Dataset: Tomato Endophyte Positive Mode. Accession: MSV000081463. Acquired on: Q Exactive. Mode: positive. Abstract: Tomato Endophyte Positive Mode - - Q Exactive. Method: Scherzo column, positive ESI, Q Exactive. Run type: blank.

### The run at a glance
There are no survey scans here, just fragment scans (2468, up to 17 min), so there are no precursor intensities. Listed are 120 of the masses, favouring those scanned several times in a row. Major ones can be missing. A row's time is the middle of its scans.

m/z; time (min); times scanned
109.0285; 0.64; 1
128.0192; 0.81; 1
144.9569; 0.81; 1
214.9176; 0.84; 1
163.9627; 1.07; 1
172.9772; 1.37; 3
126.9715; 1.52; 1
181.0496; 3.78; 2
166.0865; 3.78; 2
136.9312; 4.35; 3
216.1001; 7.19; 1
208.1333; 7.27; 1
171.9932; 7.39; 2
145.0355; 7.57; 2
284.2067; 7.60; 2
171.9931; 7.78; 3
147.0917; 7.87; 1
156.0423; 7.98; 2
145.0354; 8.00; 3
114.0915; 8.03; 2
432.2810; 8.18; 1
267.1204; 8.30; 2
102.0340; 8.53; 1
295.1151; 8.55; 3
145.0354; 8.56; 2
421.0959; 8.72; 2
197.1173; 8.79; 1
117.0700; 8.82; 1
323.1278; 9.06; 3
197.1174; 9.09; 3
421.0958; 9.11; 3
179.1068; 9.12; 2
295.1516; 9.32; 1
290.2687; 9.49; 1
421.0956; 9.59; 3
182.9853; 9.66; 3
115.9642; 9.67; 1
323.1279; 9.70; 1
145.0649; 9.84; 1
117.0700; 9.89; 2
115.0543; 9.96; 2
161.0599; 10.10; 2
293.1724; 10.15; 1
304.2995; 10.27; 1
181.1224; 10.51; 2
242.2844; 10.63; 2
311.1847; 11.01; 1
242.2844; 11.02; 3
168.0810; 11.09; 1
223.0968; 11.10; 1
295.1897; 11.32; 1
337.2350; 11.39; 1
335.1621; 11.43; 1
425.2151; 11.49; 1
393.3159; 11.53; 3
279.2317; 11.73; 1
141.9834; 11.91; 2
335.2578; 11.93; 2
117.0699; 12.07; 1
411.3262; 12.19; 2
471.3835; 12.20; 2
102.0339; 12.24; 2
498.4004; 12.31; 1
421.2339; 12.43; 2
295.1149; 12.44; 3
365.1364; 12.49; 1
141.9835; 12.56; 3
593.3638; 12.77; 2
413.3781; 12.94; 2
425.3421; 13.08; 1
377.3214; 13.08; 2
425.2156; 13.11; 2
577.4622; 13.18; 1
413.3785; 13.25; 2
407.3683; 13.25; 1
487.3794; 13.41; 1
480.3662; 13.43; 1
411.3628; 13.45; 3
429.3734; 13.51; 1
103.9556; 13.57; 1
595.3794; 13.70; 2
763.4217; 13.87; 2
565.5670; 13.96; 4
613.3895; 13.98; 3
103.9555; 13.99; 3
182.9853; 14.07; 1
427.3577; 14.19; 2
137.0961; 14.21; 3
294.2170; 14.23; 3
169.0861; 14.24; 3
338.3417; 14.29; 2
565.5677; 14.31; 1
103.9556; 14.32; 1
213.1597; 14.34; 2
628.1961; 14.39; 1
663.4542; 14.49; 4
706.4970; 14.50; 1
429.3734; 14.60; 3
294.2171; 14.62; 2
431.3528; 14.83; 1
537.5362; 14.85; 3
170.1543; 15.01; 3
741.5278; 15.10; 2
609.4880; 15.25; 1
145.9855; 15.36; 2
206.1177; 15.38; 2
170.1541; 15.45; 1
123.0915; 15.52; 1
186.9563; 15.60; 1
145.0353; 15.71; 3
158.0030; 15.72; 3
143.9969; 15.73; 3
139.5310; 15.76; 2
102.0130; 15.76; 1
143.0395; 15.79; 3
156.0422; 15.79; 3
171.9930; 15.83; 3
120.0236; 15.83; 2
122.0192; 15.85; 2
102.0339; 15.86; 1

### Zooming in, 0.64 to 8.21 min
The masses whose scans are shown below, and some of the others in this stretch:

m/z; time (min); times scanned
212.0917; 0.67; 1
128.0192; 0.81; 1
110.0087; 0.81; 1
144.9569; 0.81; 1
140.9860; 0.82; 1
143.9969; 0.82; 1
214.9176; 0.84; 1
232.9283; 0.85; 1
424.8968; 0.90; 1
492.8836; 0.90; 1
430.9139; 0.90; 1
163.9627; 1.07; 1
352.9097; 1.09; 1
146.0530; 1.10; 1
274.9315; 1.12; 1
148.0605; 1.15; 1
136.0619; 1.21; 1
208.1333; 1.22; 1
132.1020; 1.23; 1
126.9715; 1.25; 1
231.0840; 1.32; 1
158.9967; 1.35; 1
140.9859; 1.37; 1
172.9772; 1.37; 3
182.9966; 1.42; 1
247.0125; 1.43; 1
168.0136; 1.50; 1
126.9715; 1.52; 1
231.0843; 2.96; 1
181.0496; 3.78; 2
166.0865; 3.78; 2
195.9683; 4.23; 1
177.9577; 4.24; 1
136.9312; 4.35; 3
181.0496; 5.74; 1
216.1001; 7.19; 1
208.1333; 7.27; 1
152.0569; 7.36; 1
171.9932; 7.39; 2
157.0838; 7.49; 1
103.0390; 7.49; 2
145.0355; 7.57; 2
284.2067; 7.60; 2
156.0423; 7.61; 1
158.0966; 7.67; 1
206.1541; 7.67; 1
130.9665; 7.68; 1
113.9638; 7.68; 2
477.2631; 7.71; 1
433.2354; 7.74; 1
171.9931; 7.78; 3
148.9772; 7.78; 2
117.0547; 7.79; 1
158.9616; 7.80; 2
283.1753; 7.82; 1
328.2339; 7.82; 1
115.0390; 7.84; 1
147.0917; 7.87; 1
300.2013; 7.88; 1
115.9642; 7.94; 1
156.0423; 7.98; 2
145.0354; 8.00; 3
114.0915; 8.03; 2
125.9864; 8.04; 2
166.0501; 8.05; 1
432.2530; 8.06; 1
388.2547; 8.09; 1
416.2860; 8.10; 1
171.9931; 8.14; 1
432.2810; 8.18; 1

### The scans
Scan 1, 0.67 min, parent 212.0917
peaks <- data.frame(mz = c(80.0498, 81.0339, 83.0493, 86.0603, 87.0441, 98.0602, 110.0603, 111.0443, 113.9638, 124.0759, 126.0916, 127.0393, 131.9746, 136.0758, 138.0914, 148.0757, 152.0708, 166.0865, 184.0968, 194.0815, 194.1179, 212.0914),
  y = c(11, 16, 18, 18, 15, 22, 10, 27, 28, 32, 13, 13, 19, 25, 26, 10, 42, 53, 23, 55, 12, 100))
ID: Composition C10H14NO4+; not identified further. This scan alone may not settle the call. Estimated probability 0.97.
Assigned peaks: 80.0498 = C5H6N+ | 81.0339 = C5H5O+ | 83.0493 = C5H7O+ | 86.0603 = C4H8NO+ | 87.0441 = C4H7O2+ | 98.0602 = C5H8NO+ | 110.0603 = C6H8NO+ | 111.0443 = C6H7O2+ | 124.0759 = C7H10NO+ (loss of C3H4O3) | 126.0916 = C7H12NO+ (loss of C3H2O3) | 127.0393 = C6H7O3+ (loss of C4H7NO) | 136.0758 = C8H10NO+ (loss of C2H4O3) | 138.0914 = C8H12NO+ (loss of C2H2O3) | 148.0757 = C9H10NO+ (loss of CH2O2 + H2O) | 152.0708 = C8H10NO2+ (loss of C2H4O2) | 166.0865 = C9H12NO2+ (loss of CH2O2) | 184.0968 = C9H14NO3+ (loss of CO) | 194.0815 = C10H12NO3+ (loss of H2O) | 212.0914 = precursor

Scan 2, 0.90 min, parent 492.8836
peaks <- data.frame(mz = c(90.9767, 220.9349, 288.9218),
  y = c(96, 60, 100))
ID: Likely inorganic or metal-containing ion. Estimated probability 0.80.

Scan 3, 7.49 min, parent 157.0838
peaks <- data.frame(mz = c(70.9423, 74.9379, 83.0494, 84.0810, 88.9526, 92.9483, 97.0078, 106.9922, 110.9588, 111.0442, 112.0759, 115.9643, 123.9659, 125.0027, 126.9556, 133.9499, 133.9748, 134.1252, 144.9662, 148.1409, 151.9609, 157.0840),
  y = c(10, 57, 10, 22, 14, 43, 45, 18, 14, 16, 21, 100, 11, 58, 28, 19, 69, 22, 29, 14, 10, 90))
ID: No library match. No formula scored well. By mass alone: 112.0759 C6H10NO+, 111.0442 C6H7O2+, 84.0810 C5H10N+, 83.0494 C5H7O+. Often a marker: 84.0810 (lysine or pipecolate immonium); isomers are possible.

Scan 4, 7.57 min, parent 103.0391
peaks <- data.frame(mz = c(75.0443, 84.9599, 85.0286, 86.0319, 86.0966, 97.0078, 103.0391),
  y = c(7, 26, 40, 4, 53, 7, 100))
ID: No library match. No formula scored well. Losses from the precursor: H2O to 85.0286, CO to 75.0443. By mass alone: 85.0286 C4H5O2+, 75.0443 C3H7O2+.

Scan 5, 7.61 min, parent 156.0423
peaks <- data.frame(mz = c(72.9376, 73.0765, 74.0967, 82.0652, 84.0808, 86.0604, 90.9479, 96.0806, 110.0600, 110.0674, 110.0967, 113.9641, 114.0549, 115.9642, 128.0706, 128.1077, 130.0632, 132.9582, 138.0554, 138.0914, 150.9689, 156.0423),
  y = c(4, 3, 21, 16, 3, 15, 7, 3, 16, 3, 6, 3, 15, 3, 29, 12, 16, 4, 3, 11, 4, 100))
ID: Best ion formula, uncertain: C5H11KNO2+. This ion alone may not settle the call.

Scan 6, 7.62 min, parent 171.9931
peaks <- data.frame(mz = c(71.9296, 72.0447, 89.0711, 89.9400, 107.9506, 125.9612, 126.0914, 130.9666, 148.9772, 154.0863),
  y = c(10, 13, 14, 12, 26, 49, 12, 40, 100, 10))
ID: Likely inorganic or metal-containing ion. Estimated probability 0.80.

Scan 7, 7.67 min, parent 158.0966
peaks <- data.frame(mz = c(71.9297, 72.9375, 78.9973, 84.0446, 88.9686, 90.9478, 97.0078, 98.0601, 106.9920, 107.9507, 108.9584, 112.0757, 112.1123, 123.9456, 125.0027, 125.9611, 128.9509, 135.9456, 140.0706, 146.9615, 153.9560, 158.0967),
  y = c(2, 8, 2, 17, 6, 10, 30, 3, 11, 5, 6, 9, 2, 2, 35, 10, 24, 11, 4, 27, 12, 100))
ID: Best ion formula, uncertain: C11H12N+. The call may need more than this one scan. Some main peaks are unassigned, so the spectrum may be mixed.

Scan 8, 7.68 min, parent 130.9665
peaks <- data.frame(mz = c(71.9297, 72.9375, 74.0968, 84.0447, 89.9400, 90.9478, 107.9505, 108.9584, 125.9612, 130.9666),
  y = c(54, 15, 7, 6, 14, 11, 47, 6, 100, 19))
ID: Likely inorganic or metal-containing ion. Estimated probability 0.80.

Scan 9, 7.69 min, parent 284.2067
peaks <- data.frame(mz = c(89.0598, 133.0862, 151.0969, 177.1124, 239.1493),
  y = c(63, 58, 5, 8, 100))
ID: Tentatively 3,6,9,12,15-Pentaoxaheptadecan-1-ol, CCOCCOCCOCCOCCOCCO (C12H26O6, [M+NH4]+). Estimated probability 0.54. Likely class: Organooxygen compounds.
Chance of each structure for C12H26O6 [M+NH4]+: 3,6,9,12,15-Pentaoxaheptadecan-1-ol, CCOCCOCCOCCOCCOCCO: 54% | something else: 46%
Assigned peaks: 89.0598 = C4H9O2+ | 133.0862 = C6H13O3+ | 151.0969 = C6H15O4+ | 239.1493 = C10H23O6+ (loss of C2H7N)

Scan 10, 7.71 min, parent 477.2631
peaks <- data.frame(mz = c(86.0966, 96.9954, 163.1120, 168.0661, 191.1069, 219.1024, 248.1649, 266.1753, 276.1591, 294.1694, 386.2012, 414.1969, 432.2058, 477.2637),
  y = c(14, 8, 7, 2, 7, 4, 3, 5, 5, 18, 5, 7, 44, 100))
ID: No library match. No formula scored well. Losses from the precursor: C2H7N to 432.2058, C3H9NO2 to 386.2012. By mass alone: 163.1120 C11H15O+, 86.0966 C5H12N+. Often a marker: 86.0966 (leucine or isoleucine immonium); isomers are possible.

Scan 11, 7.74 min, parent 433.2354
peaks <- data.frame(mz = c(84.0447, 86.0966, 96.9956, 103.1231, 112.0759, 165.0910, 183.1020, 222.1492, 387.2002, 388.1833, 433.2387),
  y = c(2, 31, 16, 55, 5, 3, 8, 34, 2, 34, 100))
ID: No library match. No formula scored well. By mass alone: 112.0759 C6H10NO+, 103.1231 C5H15N2+, 86.0966 C5H12N+. Often a marker: 86.0966 (leucine or isoleucine immonium); isomers are possible.

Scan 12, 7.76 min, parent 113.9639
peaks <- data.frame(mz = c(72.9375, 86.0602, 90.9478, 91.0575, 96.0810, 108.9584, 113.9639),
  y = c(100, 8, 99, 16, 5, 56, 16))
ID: Reads as iron adduct ion (FeC2H4NO+). Estimated probability 0.97.

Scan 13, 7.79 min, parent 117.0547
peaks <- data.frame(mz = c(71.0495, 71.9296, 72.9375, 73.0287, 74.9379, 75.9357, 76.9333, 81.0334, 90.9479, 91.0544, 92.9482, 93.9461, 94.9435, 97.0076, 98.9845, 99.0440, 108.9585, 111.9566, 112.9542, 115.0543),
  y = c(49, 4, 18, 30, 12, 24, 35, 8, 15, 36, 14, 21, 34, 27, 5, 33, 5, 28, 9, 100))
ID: C5H9O3+; most likely C5H8O3 as [M+H]+. No structure assigned.

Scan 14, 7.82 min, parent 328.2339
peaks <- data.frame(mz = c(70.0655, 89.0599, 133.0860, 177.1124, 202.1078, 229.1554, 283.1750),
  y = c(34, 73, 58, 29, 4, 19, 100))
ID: Best ion formula, uncertain: C14H34NO7+. Estimated probability 0.90. Likely class: Organooxygen compounds.
Assigned peaks: 89.0599 = C4H9O2+ | 133.0860 = C6H13O3+ | 177.1124 = C8H17O4+ | 283.1750 = C12H27O7+ (loss of C2H7N)

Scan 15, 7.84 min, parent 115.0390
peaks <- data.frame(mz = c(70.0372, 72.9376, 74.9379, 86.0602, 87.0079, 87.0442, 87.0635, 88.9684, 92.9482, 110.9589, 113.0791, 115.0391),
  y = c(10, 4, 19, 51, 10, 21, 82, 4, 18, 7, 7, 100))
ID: C5H7O3+; most likely C5H6O3 as [M+H]+. No structure assigned.

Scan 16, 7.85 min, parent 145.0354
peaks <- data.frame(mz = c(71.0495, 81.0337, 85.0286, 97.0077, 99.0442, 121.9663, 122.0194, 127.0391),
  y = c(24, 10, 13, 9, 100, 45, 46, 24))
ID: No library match. No formula scored well. By mass alone: 85.0286 C4H5O2+, 71.0495 C4H7O+.

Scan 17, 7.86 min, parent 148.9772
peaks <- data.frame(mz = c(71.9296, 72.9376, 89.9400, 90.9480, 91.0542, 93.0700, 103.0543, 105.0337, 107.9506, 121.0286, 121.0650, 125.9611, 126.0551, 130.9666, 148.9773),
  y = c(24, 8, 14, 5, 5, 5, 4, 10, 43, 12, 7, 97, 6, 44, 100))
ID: Reads as iron adduct ion (FeC2H7NO3+). Estimated probability 0.97.

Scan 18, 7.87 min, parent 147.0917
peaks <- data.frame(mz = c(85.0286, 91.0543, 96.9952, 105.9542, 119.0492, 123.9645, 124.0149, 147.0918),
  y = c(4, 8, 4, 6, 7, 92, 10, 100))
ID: Best ion formula, uncertain: C9H11N2+. The call may need more than this one scan. Some main peaks are unassigned, so the spectrum may be mixed.

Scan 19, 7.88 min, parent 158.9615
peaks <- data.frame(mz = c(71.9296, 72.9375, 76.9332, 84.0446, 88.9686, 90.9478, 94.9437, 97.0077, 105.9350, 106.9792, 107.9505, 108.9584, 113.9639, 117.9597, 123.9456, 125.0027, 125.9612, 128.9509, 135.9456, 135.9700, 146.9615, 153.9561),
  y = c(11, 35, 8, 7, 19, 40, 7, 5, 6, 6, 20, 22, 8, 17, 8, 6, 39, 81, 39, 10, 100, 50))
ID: Likely salt cluster ion. Estimated probability 0.80.

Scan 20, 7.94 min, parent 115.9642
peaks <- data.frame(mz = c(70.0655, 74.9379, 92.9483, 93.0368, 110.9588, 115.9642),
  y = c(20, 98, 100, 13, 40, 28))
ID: Likely inorganic or metal-containing ion. Estimated probability 0.80.

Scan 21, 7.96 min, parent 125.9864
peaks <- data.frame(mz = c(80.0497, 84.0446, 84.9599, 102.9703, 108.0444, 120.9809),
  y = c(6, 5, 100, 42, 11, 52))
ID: Reads as calcium adduct ion (CaC3H4NO2+). Estimated probability 0.65.

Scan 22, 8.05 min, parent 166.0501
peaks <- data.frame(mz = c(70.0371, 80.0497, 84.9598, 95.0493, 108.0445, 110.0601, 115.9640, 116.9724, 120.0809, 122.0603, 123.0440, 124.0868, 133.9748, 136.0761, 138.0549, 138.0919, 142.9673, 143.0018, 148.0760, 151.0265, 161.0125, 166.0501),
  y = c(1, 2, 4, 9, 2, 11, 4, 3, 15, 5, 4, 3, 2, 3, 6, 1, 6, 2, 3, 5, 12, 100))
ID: Composition C8H8NO3+; not identified further.

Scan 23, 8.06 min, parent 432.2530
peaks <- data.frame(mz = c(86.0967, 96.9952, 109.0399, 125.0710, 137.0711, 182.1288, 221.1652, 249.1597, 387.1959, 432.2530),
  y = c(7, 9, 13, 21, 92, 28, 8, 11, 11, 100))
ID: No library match. Tentative formulas, best first: C20H38N3O5S+ 0.34. Losses from the precursor: C2H7N to 387.1959. By mass alone: 137.0711 C7H9N2O+, 109.0399 C5H5N2O+, 86.0967 C5H12N+.

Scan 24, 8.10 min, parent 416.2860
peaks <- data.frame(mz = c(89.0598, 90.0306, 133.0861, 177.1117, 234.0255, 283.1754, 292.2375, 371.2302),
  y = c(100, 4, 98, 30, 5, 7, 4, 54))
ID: C18H42NO9+; most likely C18H38O9 as [M+NH4]+. No structure assigned. Estimated probability 0.83. Likely class: Organooxygen compounds.
Chance of each structure for C18H38O9 [M+NH4]+: 3,6,9,12,15,18,21,24-octaoxahexacosan-1-ol, CCOCCOCCOCCOCCOCCOCCOCCOCCO: 41% | something else: 59%
Assigned peaks: 89.0598 = C4H9O2+ | 133.0861 = C6H13O3+ | 177.1117 = C8H17O4+ | 283.1754 = C12H27O7+

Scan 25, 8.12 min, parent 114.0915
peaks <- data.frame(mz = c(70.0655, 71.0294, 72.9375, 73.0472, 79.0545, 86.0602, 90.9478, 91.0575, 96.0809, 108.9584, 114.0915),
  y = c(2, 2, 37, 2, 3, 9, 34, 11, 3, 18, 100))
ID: Best ion formula, uncertain: C6H12NO+.

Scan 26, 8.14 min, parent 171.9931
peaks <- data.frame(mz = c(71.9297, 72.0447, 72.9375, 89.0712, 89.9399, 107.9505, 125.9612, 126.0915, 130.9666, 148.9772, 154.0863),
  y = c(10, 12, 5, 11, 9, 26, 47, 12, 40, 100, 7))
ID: Reads as iron adduct ion (FeC4H8N2O2+). Estimated probability 0.90.

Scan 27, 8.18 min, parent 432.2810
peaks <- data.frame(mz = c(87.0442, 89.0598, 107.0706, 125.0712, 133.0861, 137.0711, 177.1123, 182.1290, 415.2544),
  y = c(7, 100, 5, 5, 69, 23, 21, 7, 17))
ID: [M+NH4]+ of C18H38O10, probably Nonaethylene glycol, OCCOCCOCCOCCOCCOCCOCCOCCOCCO. Estimated probability 0.86. Likely class: Organooxygen compounds.
Chance of each structure for C18H38O10 [M+NH4]+: Nonaethylene glycol, OCCOCCOCCOCCOCCOCCOCCOCCOCCO: 86% | something else: 14%
Assigned peaks: 87.0442 = C4H7O2+ | 89.0598 = C4H9O2+ (*CCOCCO) | 107.0706 = C4H11O3+ (*OCCOCCO) | 133.0861 = C6H13O3+ (*CCOCCOCCO) | 177.1123 = C8H17O4+ (*CCOCCOCCOCCO) | 415.2544 = C18H39O10+ (loss of NH3)

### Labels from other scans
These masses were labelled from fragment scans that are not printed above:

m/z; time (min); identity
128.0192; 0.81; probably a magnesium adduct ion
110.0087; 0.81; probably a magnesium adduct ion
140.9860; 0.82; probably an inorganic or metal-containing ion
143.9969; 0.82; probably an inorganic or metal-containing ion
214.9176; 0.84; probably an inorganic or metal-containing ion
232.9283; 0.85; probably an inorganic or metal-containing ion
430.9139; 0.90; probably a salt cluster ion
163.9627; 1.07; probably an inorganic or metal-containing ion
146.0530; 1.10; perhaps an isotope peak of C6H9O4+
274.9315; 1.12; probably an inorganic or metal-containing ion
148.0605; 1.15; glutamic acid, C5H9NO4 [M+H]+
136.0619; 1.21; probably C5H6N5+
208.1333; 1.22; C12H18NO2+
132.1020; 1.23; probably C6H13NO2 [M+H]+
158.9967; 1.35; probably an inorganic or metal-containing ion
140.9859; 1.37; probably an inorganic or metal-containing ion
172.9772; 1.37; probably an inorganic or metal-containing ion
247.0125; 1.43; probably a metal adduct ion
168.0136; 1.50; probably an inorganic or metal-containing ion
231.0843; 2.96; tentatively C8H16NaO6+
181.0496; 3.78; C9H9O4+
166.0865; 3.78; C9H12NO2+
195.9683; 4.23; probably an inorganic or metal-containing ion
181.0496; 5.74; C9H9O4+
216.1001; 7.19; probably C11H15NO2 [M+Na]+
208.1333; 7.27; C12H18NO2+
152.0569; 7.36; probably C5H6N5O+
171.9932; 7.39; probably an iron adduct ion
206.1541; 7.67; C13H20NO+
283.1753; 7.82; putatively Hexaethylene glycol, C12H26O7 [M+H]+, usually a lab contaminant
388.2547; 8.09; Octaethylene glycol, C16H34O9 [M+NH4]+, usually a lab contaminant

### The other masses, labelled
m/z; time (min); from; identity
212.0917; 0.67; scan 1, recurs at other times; probably C10H14NO4+ (perhaps background, or a peak's tail)
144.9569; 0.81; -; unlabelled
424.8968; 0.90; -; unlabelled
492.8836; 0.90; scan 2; probably an inorganic or metal-containing ion
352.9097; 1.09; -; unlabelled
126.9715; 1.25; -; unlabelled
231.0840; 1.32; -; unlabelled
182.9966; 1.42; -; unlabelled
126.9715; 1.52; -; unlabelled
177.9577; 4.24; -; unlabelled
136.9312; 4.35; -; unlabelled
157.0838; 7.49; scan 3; unlabelled
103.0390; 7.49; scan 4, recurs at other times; unlabelled (perhaps background, or a peak's tail)
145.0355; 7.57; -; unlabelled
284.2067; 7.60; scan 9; tentatively 3,6,9,12,15-Pentaoxaheptadecan-1-ol, C12H26O6 [M+NH4]+, usually a lab contaminant
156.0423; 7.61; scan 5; tentatively C5H11KNO2+
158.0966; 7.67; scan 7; tentatively C11H12N+ (the spectrum may be mixed)
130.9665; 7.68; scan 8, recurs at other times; probably an inorganic or metal-containing ion (perhaps background, or a peak's tail)
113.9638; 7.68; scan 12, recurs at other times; probably an iron adduct ion (perhaps background, or a peak's tail)
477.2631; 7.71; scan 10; unlabelled
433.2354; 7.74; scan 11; unlabelled
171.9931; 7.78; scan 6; probably an inorganic or metal-containing ion
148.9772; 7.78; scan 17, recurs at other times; probably an iron adduct ion (perhaps background, or a peak's tail)
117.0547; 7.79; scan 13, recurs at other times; probably C5H8O3 [M+H]+ (perhaps background, or a peak's tail)
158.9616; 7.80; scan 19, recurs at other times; probably a salt cluster ion (perhaps background, or a peak's tail)
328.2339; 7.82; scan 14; tentatively C14H34NO7+
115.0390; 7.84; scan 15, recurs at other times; probably C5H6O3 [M+H]+ (perhaps background, or a peak's tail)
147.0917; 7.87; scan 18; tentatively C9H11N2+ (the spectrum may be mixed)
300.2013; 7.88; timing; probably [M+NH4]+ of the molecule that gives 283.1753 (putatively Hexaethylene glycol), usually a lab contaminant
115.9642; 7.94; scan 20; probably an inorganic or metal-containing ion
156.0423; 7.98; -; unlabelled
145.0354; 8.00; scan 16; unlabelled
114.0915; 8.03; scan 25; tentatively C6H12NO+
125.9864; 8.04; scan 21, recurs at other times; probably a calcium adduct ion (perhaps background, or a peak's tail)
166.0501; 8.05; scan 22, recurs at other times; probably C8H8NO3+ (perhaps background, or a peak's tail)
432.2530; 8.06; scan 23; unlabelled
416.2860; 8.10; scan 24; probably C18H38O9 [M+NH4]+
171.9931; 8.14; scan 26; probably an iron adduct ion
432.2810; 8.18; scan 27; likely Nonaethylene glycol, C18H38O10 [M+NH4]+, usually a lab contaminant

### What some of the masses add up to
- At 7.82 min, 2 masses probably come from one molecule, putatively Hexaethylene glycol (C12H26O7), usually a lab contaminant: 283.1753 [M+H]+ and 300.2013 [M+NH4]+.